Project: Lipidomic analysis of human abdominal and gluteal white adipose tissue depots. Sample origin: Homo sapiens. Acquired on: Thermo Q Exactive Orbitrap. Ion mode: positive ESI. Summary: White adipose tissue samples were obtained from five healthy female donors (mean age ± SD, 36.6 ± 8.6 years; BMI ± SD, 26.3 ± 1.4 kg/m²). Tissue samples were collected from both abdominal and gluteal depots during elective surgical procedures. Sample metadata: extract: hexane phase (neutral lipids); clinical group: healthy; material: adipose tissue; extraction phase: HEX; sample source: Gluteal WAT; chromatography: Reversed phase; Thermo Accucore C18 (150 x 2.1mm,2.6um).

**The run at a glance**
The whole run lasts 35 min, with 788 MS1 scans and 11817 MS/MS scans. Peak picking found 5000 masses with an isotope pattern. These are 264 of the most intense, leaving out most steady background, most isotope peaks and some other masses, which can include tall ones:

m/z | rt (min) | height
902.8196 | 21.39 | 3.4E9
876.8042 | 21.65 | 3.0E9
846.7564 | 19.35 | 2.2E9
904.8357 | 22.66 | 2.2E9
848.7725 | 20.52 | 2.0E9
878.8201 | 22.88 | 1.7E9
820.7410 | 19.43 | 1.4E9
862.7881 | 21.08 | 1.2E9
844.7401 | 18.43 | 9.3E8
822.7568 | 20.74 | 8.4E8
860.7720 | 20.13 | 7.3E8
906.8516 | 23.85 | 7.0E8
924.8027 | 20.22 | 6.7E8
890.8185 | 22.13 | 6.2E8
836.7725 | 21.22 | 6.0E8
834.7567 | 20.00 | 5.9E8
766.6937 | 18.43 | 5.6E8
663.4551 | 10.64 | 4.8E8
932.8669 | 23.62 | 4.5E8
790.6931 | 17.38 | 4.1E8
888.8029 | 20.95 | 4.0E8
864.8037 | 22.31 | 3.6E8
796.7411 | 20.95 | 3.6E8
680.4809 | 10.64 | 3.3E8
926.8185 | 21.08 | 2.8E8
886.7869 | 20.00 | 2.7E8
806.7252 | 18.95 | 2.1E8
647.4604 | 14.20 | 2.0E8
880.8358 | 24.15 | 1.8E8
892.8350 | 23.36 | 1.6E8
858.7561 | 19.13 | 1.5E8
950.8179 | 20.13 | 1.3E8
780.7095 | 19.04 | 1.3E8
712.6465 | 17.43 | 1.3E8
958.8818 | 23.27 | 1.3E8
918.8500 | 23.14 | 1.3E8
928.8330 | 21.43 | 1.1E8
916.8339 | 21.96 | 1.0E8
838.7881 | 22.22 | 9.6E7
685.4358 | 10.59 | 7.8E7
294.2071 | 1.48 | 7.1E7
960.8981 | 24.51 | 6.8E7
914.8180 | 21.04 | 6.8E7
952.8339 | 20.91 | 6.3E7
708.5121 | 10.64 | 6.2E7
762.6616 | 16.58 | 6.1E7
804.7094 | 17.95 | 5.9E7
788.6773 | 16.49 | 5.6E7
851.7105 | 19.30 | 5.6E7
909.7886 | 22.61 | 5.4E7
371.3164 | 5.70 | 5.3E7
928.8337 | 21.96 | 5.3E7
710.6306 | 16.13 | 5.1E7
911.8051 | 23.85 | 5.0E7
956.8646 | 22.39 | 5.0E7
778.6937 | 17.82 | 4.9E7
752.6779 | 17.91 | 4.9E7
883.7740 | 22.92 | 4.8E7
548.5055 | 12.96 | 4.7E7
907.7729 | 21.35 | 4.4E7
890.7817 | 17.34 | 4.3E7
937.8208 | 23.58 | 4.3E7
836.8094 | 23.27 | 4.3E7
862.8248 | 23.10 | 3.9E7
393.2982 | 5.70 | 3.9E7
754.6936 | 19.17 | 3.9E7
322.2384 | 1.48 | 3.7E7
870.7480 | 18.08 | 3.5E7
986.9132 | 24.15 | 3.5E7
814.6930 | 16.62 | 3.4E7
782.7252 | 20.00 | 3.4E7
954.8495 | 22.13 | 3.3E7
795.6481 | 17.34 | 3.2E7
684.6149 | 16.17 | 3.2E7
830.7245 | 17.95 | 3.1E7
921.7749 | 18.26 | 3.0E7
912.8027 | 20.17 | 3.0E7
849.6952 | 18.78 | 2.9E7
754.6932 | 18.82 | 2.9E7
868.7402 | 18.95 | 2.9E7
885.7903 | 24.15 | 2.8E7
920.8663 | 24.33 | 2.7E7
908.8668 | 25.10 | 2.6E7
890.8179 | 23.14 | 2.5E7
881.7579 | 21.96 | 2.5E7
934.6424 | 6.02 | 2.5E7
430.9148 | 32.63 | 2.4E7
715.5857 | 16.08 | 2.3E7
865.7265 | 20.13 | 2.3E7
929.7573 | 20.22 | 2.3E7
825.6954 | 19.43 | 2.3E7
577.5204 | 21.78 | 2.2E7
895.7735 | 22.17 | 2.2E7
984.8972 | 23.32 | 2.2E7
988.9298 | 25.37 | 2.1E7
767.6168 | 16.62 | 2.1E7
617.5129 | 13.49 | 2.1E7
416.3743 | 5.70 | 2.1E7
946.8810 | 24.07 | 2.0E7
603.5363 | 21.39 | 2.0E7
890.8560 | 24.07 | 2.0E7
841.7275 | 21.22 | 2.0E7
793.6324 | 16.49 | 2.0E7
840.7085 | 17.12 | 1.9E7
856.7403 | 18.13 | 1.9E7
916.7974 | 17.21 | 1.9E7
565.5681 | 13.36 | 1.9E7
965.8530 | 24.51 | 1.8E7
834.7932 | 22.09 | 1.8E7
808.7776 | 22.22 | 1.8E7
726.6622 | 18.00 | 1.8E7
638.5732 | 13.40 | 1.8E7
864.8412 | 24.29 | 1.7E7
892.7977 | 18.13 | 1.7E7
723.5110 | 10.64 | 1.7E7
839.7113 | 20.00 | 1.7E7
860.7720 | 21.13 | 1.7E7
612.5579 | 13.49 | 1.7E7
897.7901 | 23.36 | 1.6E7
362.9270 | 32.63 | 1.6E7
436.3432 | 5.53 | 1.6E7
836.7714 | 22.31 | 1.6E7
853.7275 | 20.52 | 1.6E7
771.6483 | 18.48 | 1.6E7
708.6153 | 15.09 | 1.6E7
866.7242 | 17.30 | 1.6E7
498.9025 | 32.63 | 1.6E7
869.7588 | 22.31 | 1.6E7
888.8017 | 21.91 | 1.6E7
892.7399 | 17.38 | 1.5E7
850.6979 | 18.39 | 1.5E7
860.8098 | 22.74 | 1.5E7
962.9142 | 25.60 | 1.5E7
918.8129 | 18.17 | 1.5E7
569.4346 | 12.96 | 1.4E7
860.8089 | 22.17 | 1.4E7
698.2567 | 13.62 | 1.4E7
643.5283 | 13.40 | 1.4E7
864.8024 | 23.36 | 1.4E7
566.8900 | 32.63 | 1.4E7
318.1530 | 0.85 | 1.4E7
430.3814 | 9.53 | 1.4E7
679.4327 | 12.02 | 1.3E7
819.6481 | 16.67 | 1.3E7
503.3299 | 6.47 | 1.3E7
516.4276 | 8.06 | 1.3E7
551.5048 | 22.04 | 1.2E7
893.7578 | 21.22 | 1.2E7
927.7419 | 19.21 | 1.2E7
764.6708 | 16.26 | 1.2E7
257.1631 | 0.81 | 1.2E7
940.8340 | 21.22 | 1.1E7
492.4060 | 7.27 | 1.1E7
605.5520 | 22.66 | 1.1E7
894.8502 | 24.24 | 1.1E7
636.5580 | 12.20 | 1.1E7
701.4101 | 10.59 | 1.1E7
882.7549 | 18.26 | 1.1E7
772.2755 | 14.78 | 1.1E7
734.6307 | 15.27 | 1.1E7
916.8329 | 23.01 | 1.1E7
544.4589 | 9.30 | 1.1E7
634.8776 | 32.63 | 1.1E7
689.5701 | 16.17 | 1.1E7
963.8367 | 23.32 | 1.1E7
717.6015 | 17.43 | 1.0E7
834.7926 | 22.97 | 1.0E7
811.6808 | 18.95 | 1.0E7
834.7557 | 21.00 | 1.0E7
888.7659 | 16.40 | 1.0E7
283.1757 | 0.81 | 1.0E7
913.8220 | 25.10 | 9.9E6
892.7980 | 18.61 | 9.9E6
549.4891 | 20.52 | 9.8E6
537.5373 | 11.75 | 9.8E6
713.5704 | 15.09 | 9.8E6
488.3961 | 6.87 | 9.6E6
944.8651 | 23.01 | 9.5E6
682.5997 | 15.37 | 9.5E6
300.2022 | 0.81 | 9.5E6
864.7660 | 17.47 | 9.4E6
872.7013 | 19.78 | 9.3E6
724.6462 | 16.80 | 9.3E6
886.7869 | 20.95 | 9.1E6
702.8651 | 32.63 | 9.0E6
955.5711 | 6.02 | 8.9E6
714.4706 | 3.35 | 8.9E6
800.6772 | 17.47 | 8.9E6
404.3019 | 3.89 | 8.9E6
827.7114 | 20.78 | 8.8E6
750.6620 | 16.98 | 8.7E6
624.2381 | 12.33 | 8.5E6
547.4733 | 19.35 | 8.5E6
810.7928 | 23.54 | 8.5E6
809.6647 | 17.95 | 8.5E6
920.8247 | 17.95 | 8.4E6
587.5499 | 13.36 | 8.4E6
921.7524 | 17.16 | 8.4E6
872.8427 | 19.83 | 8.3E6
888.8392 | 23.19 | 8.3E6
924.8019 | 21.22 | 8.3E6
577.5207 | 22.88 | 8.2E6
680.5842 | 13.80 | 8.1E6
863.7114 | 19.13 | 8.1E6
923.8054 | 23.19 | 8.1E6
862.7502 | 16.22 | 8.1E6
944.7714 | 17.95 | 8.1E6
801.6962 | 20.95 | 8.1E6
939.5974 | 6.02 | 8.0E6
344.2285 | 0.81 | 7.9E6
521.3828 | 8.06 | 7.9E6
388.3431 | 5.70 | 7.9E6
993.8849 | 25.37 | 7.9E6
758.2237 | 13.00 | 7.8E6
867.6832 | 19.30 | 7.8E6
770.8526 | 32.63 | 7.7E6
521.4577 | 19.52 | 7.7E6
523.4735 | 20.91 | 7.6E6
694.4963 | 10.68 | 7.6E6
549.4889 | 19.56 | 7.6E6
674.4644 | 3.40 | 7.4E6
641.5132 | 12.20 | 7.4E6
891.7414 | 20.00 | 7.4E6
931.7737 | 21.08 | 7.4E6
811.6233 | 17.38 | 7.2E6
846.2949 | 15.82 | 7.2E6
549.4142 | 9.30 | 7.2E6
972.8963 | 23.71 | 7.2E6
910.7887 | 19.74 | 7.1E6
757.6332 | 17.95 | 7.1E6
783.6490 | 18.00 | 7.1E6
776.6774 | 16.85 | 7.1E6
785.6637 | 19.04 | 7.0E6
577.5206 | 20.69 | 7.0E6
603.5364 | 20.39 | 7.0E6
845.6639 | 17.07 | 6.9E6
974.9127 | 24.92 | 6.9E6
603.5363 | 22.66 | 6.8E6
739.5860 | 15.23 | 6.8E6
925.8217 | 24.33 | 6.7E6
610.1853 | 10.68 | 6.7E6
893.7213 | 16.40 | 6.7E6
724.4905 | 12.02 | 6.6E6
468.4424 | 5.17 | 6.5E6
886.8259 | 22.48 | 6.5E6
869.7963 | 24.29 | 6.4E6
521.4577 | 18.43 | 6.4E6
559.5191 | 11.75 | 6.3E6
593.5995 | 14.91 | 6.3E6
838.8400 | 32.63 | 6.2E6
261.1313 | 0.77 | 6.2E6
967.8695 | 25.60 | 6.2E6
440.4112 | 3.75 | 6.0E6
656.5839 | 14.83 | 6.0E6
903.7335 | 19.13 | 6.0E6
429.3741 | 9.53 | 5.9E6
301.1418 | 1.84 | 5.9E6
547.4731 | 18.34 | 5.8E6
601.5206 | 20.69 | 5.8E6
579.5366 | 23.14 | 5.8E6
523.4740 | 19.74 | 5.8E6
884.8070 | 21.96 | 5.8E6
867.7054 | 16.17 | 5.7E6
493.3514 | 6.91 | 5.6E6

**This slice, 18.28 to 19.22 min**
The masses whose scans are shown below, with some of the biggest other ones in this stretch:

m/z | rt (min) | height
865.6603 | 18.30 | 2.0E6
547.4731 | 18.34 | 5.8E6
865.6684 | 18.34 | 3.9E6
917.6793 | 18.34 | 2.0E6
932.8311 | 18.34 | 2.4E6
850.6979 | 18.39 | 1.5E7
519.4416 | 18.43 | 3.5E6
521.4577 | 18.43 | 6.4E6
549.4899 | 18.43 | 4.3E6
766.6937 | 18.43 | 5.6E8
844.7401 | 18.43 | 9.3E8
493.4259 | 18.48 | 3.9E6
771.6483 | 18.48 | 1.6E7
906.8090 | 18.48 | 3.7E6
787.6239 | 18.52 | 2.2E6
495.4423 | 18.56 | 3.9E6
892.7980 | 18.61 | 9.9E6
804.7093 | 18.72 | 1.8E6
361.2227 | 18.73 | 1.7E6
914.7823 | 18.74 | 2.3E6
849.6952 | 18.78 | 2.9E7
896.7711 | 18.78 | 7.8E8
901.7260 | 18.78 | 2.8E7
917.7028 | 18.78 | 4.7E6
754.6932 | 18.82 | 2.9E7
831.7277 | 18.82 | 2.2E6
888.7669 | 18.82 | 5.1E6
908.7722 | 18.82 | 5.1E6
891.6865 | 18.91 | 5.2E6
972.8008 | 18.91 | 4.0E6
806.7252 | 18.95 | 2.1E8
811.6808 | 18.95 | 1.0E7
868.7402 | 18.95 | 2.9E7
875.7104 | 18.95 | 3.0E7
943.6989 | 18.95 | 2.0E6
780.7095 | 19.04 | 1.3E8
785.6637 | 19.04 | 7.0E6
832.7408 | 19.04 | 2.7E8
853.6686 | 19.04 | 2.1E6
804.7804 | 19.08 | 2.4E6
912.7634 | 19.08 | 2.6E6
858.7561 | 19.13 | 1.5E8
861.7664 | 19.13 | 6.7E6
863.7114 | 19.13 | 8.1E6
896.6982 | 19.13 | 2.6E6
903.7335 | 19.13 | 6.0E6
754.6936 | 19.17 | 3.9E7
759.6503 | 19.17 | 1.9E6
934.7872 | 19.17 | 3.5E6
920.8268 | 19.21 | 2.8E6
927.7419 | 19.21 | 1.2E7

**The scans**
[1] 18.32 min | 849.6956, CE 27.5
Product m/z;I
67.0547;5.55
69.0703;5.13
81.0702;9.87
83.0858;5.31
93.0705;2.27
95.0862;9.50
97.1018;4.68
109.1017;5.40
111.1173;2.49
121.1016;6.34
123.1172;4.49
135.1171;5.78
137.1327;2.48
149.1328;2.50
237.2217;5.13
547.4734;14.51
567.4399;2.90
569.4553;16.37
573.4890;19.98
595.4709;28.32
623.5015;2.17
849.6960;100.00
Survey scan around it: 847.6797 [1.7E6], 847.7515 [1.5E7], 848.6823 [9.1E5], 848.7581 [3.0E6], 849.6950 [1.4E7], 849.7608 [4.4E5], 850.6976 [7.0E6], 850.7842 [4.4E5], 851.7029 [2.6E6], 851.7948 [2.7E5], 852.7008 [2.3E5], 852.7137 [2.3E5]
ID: Tentative composition C53H94NaO6+.
Peak assignments:
- 849.6960 precursor
- 595.4709 C37H64NaO4+
- 569.4553 C35H62NaO4+
- 567.4399 C35H60NaO4+
- 237.2217 C16H29O+
- 137.1327 C10H17+
- 111.1173 C8H15+
- 109.1017 C8H13+
- 97.1018 C7H13+
- 95.0862 C7H11+
- 93.0705 C7H9+
- 83.0858 C6H11+
- 81.0702 C6H9+
- 69.0703 C5H9+
- 67.0547 C5H7+

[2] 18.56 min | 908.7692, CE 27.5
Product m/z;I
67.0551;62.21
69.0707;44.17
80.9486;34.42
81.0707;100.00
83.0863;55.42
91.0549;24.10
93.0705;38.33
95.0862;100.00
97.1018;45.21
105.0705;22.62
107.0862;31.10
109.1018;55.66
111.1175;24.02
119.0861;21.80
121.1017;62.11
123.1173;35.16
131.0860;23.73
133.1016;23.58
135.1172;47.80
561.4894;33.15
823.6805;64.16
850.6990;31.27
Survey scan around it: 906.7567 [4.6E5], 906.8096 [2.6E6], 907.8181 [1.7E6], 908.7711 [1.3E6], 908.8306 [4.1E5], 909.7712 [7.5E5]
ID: Composition C58H102NO6+; not identified further.
Peak assignments:
- 850.6990 C54H92NO6+ (loss of C4H10)
- 561.4894 C36H65O4+
- 133.1016 C10H13+
- 131.0860 C10H11+
- 119.0861 C9H11+
- 111.1175 C8H15+
- 109.1018 C8H13+
- 107.0862 C8H11+
- 105.0705 C8H9+
- 97.1018 C7H13+
- 95.0862 C7H11+
- 93.0705 C7H9+
- 91.0549 C7H7+
- 83.0863 C6H11+
- 81.0707 C6H9+
- 69.0707 C5H9+
- 67.0551 C5H7+

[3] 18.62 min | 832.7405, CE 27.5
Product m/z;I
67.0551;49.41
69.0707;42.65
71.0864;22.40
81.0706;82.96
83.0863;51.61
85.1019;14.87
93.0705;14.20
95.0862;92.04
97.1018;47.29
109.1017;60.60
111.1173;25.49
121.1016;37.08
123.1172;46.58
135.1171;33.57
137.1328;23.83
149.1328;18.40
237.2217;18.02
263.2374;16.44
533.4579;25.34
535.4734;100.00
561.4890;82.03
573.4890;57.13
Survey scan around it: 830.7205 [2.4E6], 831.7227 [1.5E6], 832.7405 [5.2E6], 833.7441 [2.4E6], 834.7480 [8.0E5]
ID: Level 3: TG 49:3 | C52H94O6 | [M+NH4]+. Sum composition; the individual chains are not resolved.
Peak assignments:
- 573.4890 C37H65O4+
- 561.4890 C36H65O4+
- 535.4734 C34H63O4+
- 533.4579 C34H61O4+
- 263.2374 C18H31O+
- 237.2217 C16H29O+
- 137.1328 C10H17+
- 111.1173 C8H15+
- 109.1017 C8H13+
- 97.1018 C7H13+
- 95.0862 C7H11+
- 93.0705 C7H9+
- 85.1019 C6H13+
- 83.0863 C6H11+
- 81.0706 C6H9+
- 71.0864 C5H11+
- 69.0707 C5H9+
- 67.0551 C5H7+

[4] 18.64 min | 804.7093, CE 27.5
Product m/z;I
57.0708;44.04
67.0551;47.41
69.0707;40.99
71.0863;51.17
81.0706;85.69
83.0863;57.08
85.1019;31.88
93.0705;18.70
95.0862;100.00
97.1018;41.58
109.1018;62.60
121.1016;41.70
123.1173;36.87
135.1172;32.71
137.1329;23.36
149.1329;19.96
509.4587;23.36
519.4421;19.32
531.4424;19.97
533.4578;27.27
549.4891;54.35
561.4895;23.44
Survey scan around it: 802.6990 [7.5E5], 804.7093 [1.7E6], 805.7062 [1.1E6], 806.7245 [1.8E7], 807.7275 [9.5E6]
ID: Level 3: TG 47:3 | C50H90O6 | [M+NH4]+. Only the total of carbons and double bonds is known.
Peak assignments:
- 561.4895 C36H65O4+
- 549.4891 C35H65O4+
- 533.4578 C34H61O4+
- 531.4424 C34H59O4+
- 519.4421 C33H59O4+
- 509.4587 C32H61O4+
- 137.1329 C10H17+
- 109.1018 C8H13+
- 97.1018 C7H13+
- 95.0862 C7H11+
- 93.0705 C7H9+
- 85.1019 C6H13+
- 83.0863 C6H11+
- 81.0706 C6H9+
- 71.0863 C5H11+
- 69.0707 C5H9+
- 67.0551 C5H7+
- 57.0708 C4H9+

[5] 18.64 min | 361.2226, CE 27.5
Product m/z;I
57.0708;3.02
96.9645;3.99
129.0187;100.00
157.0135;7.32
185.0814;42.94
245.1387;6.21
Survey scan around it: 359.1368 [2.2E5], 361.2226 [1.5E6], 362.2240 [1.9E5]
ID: Neutral formula C18H32O7 ([M+H]+); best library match Tributyl citrate, SMILES CCCCOC(=O)CC(O)(CC(=O)OCCCC)C(=O)OCCCC.
Peak assignments:
- 185.0814 C9H13O4+
- 157.0135 C6H5O5+
- 129.0187 C5H5O4+
- 57.0708 C4H9+

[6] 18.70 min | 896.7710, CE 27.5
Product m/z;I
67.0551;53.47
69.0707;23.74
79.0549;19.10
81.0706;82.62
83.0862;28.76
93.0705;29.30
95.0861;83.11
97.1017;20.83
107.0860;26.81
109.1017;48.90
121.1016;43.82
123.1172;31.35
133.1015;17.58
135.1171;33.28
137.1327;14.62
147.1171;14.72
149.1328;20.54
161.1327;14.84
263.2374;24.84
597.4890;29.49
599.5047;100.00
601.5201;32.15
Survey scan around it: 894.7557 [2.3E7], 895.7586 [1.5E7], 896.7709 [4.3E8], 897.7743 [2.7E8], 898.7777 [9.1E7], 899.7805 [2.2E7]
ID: Lipid: TG 54:6 (C57H98O6, [M+NH4]+). Only the total of carbons and double bonds is known.
Peak assignments:
- 601.5201 C39H69O4+
- 599.5047 C39H67O4+
- 597.4890 C39H65O4+
- 161.1327 C12H17+
- 147.1171 C11H15+
- 137.1327 C10H17+
- 133.1015 C10H13+
- 109.1017 C8H13+
- 107.0860 C8H11+
- 97.1017 C7H13+
- 95.0861 C7H11+
- 93.0705 C7H9+
- 83.0862 C6H11+
- 81.0706 C6H9+
- 79.0549 C6H7+
- 69.0707 C5H9+
- 67.0551 C5H7+

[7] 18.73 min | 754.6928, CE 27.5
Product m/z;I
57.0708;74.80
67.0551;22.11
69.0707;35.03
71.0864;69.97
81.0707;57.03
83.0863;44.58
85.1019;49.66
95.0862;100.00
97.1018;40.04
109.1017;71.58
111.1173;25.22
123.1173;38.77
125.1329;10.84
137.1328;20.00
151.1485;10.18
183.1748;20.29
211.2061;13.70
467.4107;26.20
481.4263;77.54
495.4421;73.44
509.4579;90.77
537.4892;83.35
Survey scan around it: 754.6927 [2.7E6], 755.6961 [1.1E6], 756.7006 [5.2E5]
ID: [M+NH4]+ of TG 43:0, C46H88O6 (rule-based lipid annotation).
Peak assignments:
- 537.4892 C34H65O4+
- 509.4579 C32H61O4+
- 495.4421 C31H59O4+
- 481.4263 C30H57O4+
- 467.4107 C29H55O4+
- 211.2061 C14H27O+
- 183.1748 C12H23O+
- 151.1485 C11H19+
- 137.1328 C10H17+
- 125.1329 C9H17+
- 111.1173 C8H15+
- 109.1017 C8H13+
- 97.1018 C7H13+
- 95.0862 C7H11+
- 85.1019 C6H13+
- 83.0863 C6H11+
- 81.0707 C6H9+
- 71.0864 C5H11+
- 69.0707 C5H9+
- 67.0551 C5H7+
- 57.0708 C4H9+

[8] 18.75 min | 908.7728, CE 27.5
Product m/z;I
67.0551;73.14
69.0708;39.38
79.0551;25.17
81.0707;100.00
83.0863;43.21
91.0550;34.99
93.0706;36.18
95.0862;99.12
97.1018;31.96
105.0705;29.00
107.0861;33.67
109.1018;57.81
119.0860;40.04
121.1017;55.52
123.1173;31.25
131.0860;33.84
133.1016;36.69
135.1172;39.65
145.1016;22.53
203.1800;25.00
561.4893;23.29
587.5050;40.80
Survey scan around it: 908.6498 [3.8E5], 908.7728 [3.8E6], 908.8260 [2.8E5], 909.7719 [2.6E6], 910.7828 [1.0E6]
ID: triacylglycerol; TG 55:7; C58H98O6; [M+NH4]+.
Peak assignments:
- 587.5050 C38H67O4+
- 561.4893 C36H65O4+
- 203.1800 C15H23+
- 145.1016 C11H13+
- 133.1016 C10H13+
- 131.0860 C10H11+
- 119.0860 C9H11+
- 109.1018 C8H13+
- 107.0861 C8H11+
- 105.0705 C8H9+
- 97.1018 C7H13+
- 95.0862 C7H11+
- 93.0706 C7H9+
- 91.0550 C7H7+
- 83.0863 C6H11+
- 81.0707 C6H9+
- 79.0551 C6H7+
- 69.0708 C5H9+
- 67.0551 C5H7+

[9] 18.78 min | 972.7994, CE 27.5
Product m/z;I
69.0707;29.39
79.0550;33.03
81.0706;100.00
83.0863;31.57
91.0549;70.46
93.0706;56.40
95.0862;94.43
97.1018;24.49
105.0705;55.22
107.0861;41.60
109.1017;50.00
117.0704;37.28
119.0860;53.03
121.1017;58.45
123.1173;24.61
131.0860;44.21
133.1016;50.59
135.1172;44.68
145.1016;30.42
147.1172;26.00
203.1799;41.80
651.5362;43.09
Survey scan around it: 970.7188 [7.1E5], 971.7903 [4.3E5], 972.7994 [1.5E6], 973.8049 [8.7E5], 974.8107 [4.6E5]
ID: Tentative composition C63H106NO6+.
Peak assignments:
- 651.5362 C43H71O4+
- 203.1799 C15H23+
- 147.1172 C11H15+
- 145.1016 C11H13+
- 133.1016 C10H13+
- 131.0860 C10H11+
- 119.0860 C9H11+
- 117.0704 C9H9+
- 109.1017 C8H13+
- 107.0861 C8H11+
- 105.0705 C8H9+
- 97.1018 C7H13+
- 95.0862 C7H11+
- 93.0706 C7H9+
- 91.0549 C7H7+
- 83.0863 C6H11+
- 81.0706 C6H9+
- 79.0550 C6H7+
- 69.0707 C5H9+

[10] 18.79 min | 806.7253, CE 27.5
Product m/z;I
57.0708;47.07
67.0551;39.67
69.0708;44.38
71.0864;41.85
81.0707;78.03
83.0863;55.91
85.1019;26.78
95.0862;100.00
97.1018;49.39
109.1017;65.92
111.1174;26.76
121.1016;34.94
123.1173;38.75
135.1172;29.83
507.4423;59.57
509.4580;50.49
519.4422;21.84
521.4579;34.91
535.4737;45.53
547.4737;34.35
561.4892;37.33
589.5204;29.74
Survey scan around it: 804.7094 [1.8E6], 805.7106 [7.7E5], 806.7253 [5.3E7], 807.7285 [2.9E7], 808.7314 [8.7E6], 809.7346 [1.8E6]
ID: [M+NH4]+ of TG 47:2, C50H92O6 (rule-based lipid annotation). Only the total of carbons and double bonds is known.
Peak assignments:
- 589.5204 C38H69O4+
- 561.4892 C36H65O4+
- 547.4737 C35H63O4+
- 535.4737 C34H63O4+
- 521.4579 C33H61O4+
- 519.4422 C33H59O4+
- 509.4580 C32H61O4+
- 507.4423 C32H59O4+
- 111.1174 C8H15+
- 109.1017 C8H13+
- 97.1018 C7H13+
- 95.0862 C7H11+
- 85.1019 C6H13+
- 83.0863 C6H11+
- 81.0707 C6H9+
- 71.0864 C5H11+
- 69.0708 C5H9+
- 67.0551 C5H7+
- 57.0708 C4H9+

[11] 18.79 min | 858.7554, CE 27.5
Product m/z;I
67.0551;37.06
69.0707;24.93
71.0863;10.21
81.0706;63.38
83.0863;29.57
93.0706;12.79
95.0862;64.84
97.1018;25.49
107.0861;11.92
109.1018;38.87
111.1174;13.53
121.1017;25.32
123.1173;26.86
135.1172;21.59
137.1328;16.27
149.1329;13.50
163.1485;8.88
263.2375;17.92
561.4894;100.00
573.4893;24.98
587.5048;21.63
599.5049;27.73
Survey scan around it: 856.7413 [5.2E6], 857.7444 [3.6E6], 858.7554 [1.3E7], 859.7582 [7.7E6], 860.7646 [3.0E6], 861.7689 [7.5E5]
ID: triacylglycerol; TG 51:4; C54H96O6; [M+NH4]+. Sum composition; the individual chains are not resolved.
Peak assignments:
- 599.5049 C39H67O4+
- 587.5048 C38H67O4+
- 573.4893 C37H65O4+
- 561.4894 C36H65O4+
- 263.2375 C18H31O+
- 163.1485 C12H19+
- 137.1328 C10H17+
- 111.1174 C8H15+
- 109.1018 C8H13+
- 107.0861 C8H11+
- 97.1018 C7H13+
- 95.0862 C7H11+
- 93.0706 C7H9+
- 83.0863 C6H11+
- 81.0706 C6H9+
- 71.0863 C5H11+
- 69.0707 C5H9+
- 67.0551 C5H7+

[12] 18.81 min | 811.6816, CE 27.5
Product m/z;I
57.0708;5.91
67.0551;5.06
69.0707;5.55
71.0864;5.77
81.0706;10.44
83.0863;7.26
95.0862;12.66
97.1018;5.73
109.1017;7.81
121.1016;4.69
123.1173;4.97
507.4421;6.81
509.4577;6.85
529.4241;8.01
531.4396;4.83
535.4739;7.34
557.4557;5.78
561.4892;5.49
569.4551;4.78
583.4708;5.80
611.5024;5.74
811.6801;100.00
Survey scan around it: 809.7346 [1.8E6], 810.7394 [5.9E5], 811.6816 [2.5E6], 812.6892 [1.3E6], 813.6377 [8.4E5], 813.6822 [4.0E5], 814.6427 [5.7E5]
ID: Appears at about the same time as scan 10, and together they fit one molecule, C50H92O6, as [M+NH4]+ there and [M+Na]+ here. So this ion is probably C50H92NaO6+.
Peak assignments:
- 811.6801 precursor
- 611.5024 C38H68NaO4+
- 583.4708 C36H64NaO4+
- 569.4551 C35H62NaO4+
- 557.4557 C34H62NaO4+
- 531.4396 C32H60NaO4+
- 529.4241 C32H58NaO4+
- 109.1017 C8H13+
- 97.1018 C7H13+
- 95.0862 C7H11+
- 83.0863 C6H11+
- 81.0706 C6H9+
- 71.0864 C5H11+
- 69.0707 C5H9+
- 67.0551 C5H7+
- 57.0708 C4H9+

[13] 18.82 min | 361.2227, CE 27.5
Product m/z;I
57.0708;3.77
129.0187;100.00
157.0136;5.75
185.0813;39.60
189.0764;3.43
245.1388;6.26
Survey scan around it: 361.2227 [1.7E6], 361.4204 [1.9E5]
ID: C18H32O7, seen as [M+H]+. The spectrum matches Tributyl citrate, CCCCOC(=O)CC(O)(CC(=O)OCCCC)C(=O)OCCCC (MSI level 2).
Peak assignments:
- 185.0813 C9H13O4+
- 157.0136 C6H5O5+
- 129.0187 C5H5O4+
- 57.0708 C4H9+

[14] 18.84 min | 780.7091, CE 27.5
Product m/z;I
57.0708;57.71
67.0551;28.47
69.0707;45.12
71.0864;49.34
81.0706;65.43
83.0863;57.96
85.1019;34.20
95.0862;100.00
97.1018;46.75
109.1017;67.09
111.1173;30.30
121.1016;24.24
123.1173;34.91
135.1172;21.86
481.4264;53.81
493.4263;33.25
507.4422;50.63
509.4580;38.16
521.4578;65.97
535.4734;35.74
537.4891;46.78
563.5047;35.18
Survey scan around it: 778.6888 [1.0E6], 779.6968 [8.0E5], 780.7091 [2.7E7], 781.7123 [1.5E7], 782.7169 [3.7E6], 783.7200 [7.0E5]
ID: triacylglycerol; TG 45:1; C48H90O6; [M+NH4]+.
Peak assignments:
- 563.5047 C36H67O4+
- 537.4891 C34H65O4+
- 535.4734 C34H63O4+
- 521.4578 C33H61O4+
- 509.4580 C32H61O4+
- 507.4422 C32H59O4+
- 493.4263 C31H57O4+
- 481.4264 C30H57O4+
- 111.1173 C8H15+
- 109.1017 C8H13+
- 97.1018 C7H13+
- 95.0862 C7H11+
- 85.1019 C6H13+
- 83.0863 C6H11+
- 81.0706 C6H9+
- 71.0864 C5H11+
- 69.0707 C5H9+
- 67.0551 C5H7+
- 57.0708 C4H9+

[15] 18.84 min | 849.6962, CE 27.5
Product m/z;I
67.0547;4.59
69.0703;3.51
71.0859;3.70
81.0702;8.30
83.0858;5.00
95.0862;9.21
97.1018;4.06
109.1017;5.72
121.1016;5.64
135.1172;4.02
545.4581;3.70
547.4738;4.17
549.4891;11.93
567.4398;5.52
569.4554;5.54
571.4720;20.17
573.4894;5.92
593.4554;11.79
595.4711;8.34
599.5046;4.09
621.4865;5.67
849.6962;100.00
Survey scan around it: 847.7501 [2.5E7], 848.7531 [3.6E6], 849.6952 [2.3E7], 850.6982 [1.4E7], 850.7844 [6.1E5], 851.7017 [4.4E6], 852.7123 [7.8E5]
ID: Tentative composition C53H94NaO6+.
Peak assignments:
- 849.6962 precursor
- 621.4865 C39H66NaO4+
- 595.4711 C37H64NaO4+
- 593.4554 C37H62NaO4+
- 571.4720 C35H64NaO4+
- 569.4554 C35H62NaO4+
- 567.4398 C35H60NaO4+
- 109.1017 C8H13+
- 97.1018 C7H13+
- 95.0862 C7H11+
- 83.0858 C6H11+
- 81.0702 C6H9+
- 71.0859 C5H11+
- 69.0703 C5H9+
- 67.0547 C5H7+

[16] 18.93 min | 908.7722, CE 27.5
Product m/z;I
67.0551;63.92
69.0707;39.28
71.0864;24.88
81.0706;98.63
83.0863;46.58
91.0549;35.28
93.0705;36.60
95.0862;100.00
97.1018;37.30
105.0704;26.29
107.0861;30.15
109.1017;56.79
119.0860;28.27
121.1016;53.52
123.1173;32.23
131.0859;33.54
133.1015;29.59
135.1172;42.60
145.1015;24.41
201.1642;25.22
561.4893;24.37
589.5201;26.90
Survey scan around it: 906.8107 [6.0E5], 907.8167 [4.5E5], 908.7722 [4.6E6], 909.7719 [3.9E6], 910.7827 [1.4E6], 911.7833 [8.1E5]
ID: Tentative composition C58H102NO6+.
Peak assignments:
- 589.5201 C38H69O4+
- 561.4893 C36H65O4+
- 201.1642 C15H21+
- 145.1015 C11H13+
- 133.1015 C10H13+
- 131.0859 C10H11+
- 119.0860 C9H11+
- 109.1017 C8H13+
- 107.0861 C8H11+
- 105.0704 C8H9+
- 97.1018 C7H13+
- 95.0862 C7H11+
- 93.0705 C7H9+
- 91.0549 C7H7+
- 83.0863 C6H11+
- 81.0706 C6H9+
- 71.0864 C5H11+
- 69.0707 C5H9+
- 67.0551 C5H7+

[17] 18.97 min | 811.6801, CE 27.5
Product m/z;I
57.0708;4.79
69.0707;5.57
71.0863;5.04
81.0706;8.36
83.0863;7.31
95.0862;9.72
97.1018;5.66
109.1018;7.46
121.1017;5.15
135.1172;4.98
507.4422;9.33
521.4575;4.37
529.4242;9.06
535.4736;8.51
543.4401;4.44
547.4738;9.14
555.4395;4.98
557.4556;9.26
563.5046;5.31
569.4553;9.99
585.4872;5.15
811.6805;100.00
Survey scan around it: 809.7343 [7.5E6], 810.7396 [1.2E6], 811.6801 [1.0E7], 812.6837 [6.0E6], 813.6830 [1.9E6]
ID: Comes out with scan 10, and together they fit one molecule, C50H92O6, as [M+NH4]+ there and [M+Na]+ here. That would make the ion C50H92NaO6+.
Peak assignments:
- 811.6805 precursor
- 585.4872 C36H66NaO4+
- 569.4553 C35H62NaO4+
- 557.4556 C34H62NaO4+
- 555.4395 C34H60NaO4+
- 543.4401 C33H60NaO4+
- 529.4242 C32H58NaO4+
- 109.1018 C8H13+
- 97.1018 C7H13+
- 95.0862 C7H11+
- 83.0863 C6H11+
- 81.0706 C6H9+
- 71.0863 C5H11+
- 69.0707 C5H9+
- 57.0708 C4H9+

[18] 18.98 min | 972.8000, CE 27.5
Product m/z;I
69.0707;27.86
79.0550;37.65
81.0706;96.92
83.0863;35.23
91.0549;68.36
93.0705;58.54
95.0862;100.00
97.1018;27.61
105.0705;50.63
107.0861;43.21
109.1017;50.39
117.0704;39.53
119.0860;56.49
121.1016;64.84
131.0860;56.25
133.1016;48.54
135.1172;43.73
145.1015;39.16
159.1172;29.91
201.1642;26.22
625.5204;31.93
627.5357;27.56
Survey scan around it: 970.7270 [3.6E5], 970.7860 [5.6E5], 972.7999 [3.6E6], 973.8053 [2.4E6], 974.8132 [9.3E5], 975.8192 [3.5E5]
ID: Lipid: TG 60:10 (C63H102O6, [M+NH4]+). Sum composition; the individual chains are not resolved.
Peak assignments:
- 625.5204 C41H69O4+
- 201.1642 C15H21+
- 159.1172 C12H15+
- 145.1015 C11H13+
- 133.1016 C10H13+
- 131.0860 C10H11+
- 119.0860 C9H11+
- 117.0704 C9H9+
- 109.1017 C8H13+
- 107.0861 C8H11+
- 105.0705 C8H9+
- 97.1018 C7H13+
- 95.0862 C7H11+
- 93.0705 C7H9+
- 91.0549 C7H7+
- 83.0863 C6H11+
- 81.0706 C6H9+
- 79.0550 C6H7+
- 69.0707 C5H9+

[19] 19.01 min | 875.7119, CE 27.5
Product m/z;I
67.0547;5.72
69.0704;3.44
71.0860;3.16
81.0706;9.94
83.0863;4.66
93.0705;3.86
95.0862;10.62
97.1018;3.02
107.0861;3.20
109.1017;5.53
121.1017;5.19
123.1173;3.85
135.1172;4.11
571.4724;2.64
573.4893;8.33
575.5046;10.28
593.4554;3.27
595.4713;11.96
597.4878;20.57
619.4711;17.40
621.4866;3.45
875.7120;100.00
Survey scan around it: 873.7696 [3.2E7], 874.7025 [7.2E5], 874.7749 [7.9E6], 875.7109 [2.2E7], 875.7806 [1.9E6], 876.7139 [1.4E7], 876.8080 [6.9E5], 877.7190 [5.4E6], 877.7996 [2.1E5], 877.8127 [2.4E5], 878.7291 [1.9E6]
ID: Ion C55H96NaO6+, likely [M+Na]+ of C55H96O6; structure open.
Peak assignments:
- 875.7120 precursor
- 621.4866 C39H66NaO4+
- 619.4711 C39H64NaO4+
- 597.4878 C37H66NaO4+
- 595.4713 C37H64NaO4+
- 593.4554 C37H62NaO4+
- 571.4724 C35H64NaO4+
- 109.1017 C8H13+
- 107.0861 C8H11+
- 97.1018 C7H13+
- 95.0862 C7H11+
- 93.0705 C7H9+
- 83.0863 C6H11+
- 81.0706 C6H9+
- 71.0860 C5H11+
- 69.0704 C5H9+
- 67.0547 C5H7+

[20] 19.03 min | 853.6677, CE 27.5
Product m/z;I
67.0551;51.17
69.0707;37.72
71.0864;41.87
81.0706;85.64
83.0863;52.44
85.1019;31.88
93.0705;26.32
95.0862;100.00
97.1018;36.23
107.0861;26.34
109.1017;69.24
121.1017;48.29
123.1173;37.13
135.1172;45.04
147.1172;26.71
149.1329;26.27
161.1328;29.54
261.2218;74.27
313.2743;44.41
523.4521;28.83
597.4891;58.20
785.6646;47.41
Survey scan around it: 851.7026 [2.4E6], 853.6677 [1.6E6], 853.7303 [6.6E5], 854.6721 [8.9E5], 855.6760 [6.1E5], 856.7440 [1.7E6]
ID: This mass peaks at the same time as that of scan 3, and together they fit one molecule, C52H94O6, as [M+NH4]+ there and [M+K]+ here. The ion is then C52H94KO6+.
Peak assignments:
- 313.2743 C19H37O3+
- 261.2218 C18H29O+
- 161.1328 C12H17+
- 147.1172 C11H15+
- 109.1017 C8H13+
- 107.0861 C8H11+
- 97.1018 C7H13+
- 95.0862 C7H11+
- 93.0705 C7H9+
- 85.1019 C6H13+
- 83.0863 C6H11+
- 81.0706 C6H9+
- 71.0864 C5H11+
- 69.0707 C5H9+
- 67.0551 C5H7+

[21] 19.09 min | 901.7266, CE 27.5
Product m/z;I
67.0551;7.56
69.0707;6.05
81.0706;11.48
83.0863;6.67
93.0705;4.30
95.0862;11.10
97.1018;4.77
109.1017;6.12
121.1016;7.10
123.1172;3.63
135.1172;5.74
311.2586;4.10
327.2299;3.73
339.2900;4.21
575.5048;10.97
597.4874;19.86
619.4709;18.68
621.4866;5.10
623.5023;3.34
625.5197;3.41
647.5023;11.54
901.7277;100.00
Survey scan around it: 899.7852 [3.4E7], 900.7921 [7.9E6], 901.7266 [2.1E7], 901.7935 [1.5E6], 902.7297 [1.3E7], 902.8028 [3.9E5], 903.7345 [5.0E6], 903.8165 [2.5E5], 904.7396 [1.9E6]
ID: This mass peaks at the same time as that of scan 6, and the two masses fit one molecule, C57H98O6, as [M+NH4]+ there and [M+Na]+ here. That would make the ion C57H98NaO6+.
Peak assignments:
- 901.7277 precursor
- 647.5023 C41H68NaO4+
- 625.5197 C39H70NaO4+
- 623.5023 C39H68NaO4+
- 621.4866 C39H66NaO4+
- 619.4709 C39H64NaO4+
- 597.4874 C37H66NaO4+
- 311.2586 C19H35O3+
- 109.1017 C8H13+
- 97.1018 C7H13+
- 95.0862 C7H11+
- 93.0705 C7H9+
- 83.0863 C6H11+
- 81.0706 C6H9+
- 69.0707 C5H9+
- 67.0551 C5H7+

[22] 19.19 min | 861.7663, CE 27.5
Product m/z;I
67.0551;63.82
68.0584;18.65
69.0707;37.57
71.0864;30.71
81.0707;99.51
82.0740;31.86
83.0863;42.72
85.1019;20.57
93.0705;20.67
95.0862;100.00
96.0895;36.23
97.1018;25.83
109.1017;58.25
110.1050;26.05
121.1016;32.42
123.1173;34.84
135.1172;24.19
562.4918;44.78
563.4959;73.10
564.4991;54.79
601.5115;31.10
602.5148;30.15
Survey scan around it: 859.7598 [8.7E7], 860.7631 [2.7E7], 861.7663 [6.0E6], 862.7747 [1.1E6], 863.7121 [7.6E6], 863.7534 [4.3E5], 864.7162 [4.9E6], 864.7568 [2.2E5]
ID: Composition C53H101N2O6+; not identified further. Another ion of the same compound would help confirm this.
Peak assignments:
- 601.5115 C38H67NO4+•
- 563.4959 C35H65NO4+•
- 109.1017 C8H13+
- 97.1018 C7H13+
- 95.0862 C7H11+
- 93.0705 C7H9+
- 85.1019 C6H13+
- 83.0863 C6H11+
- 81.0707 C6H9+
- 71.0864 C5H11+
- 69.0707 C5H9+
- 67.0551 C5H7+

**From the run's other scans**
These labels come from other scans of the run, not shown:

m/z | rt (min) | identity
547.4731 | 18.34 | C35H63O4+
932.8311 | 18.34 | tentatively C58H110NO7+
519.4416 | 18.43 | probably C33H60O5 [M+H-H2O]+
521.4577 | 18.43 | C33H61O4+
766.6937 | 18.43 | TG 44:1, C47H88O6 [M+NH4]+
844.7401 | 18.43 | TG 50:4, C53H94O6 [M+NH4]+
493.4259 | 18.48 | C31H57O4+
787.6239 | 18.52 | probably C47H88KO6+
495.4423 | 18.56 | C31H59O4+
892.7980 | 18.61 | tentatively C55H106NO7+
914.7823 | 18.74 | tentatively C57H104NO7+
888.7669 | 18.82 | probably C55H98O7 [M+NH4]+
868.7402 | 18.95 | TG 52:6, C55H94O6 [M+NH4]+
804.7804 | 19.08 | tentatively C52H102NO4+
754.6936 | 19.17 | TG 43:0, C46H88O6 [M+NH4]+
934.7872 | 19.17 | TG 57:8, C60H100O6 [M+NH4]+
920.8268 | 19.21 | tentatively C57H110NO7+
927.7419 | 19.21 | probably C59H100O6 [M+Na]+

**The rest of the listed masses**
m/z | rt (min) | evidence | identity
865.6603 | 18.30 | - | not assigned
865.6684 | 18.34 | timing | probably [M+K]+ of the molecule that gives 844.7401 (TG 50:4)
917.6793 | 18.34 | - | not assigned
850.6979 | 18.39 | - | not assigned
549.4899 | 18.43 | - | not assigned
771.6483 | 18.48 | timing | probably [M+Na]+ of the molecule that gives 766.6937 (TG 44:1)
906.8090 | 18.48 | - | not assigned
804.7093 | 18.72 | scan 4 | TG 47:3, C50H90O6 [M+NH4]+
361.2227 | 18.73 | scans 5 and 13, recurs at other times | putatively Tributyl citrate, C18H32O7 [M+H]+, usually a lab contaminant (perhaps background, or a peak's tail)
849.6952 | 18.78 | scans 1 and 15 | tentatively C53H94NaO6+
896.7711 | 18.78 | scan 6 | TG 54:6, C57H98O6 [M+NH4]+
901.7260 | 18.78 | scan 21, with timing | probably [M+Na]+ of the molecule that gives 896.7711 (TG 54:6)
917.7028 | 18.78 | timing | probably [M+K]+ of the molecule that gives 896.7711 (TG 54:6)
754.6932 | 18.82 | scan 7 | TG 43:0, C46H88O6 [M+NH4]+
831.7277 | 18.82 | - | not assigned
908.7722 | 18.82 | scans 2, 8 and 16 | TG 55:7, C58H98O6 [M+NH4]+
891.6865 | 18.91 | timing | probably [M+K]+ of the molecule that gives 875.7104 (C55H96O6)
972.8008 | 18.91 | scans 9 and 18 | TG 60:10, C63H102O6 [M+NH4]+
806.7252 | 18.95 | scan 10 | TG 47:2, C50H92O6 [M+NH4]+
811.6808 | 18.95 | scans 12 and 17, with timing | probably [M+Na]+ of the molecule that gives 806.7252 (TG 47:2)
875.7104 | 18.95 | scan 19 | probably C55H96O6 [M+Na]+
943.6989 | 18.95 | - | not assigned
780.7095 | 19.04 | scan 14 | TG 45:1, C48H90O6 [M+NH4]+
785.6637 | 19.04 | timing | probably [M+Na]+ of the molecule that gives 780.7095 (TG 45:1)
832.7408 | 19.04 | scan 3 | TG 49:3, C52H94O6 [M+NH4]+
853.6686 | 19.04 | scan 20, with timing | probably [M+K]+ of the molecule that gives 832.7408 (TG 49:3)
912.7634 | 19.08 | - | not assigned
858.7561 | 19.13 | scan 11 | TG 51:4, C54H96O6 [M+NH4]+
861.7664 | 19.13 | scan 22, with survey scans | probably an isotope peak of 858.7561, and not the ion that its scan alone suggests
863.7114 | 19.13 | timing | probably [M+Na]+ of the molecule that gives 858.7561 (TG 51:4)
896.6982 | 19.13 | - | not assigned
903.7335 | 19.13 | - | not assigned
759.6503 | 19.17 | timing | probably [M+Na]+ of the molecule that gives 754.6936 (TG 43:0)

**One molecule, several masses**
- At 18.43 min, 2 masses probably come from one molecule, TG 50:4 (C53H94O6): 844.7401 [M+NH4]+ and 865.6684 [M+K]+.
- At 18.43 min, 2 masses probably come from one molecule, TG 44:1 (C47H88O6): 766.6937 [M+NH4]+ and 771.6483 [M+Na]+.
- At 18.78 min, 3 masses probably come from one molecule, TG 54:6 (C57H98O6): 896.7711 [M+NH4]+, 901.7260 [M+Na]+ and 917.7028 [M+K]+.
- At 18.95 min, 2 masses probably come from one molecule, TG 47:2 (C50H92O6): 806.7252 [M+NH4]+ and 811.6808 [M+Na]+.
- At 18.95 min, 2 masses probably come from one molecule, C55H96O6: 875.7104 [M+Na]+ and 891.6865 [M+K]+.
- At 19.04 min, 2 masses probably come from one molecule, TG 49:3 (C52H94O6): 832.7408 [M+NH4]+ and 853.6686 [M+K]+.
- At 19.04 min, 2 masses probably come from one molecule, TG 45:1 (C48H90O6): 780.7095 [M+NH4]+ and 785.6637 [M+Na]+.
- At 19.13 min, 2 masses probably come from one molecule, TG 51:4 (C54H96O6): 858.7561 [M+NH4]+ and 863.7114 [M+Na]+.
- At 19.17 min, 2 masses probably come from one molecule, TG 43:0 (C46H88O6): 754.6936 [M+NH4]+ and 759.6503 [M+Na]+.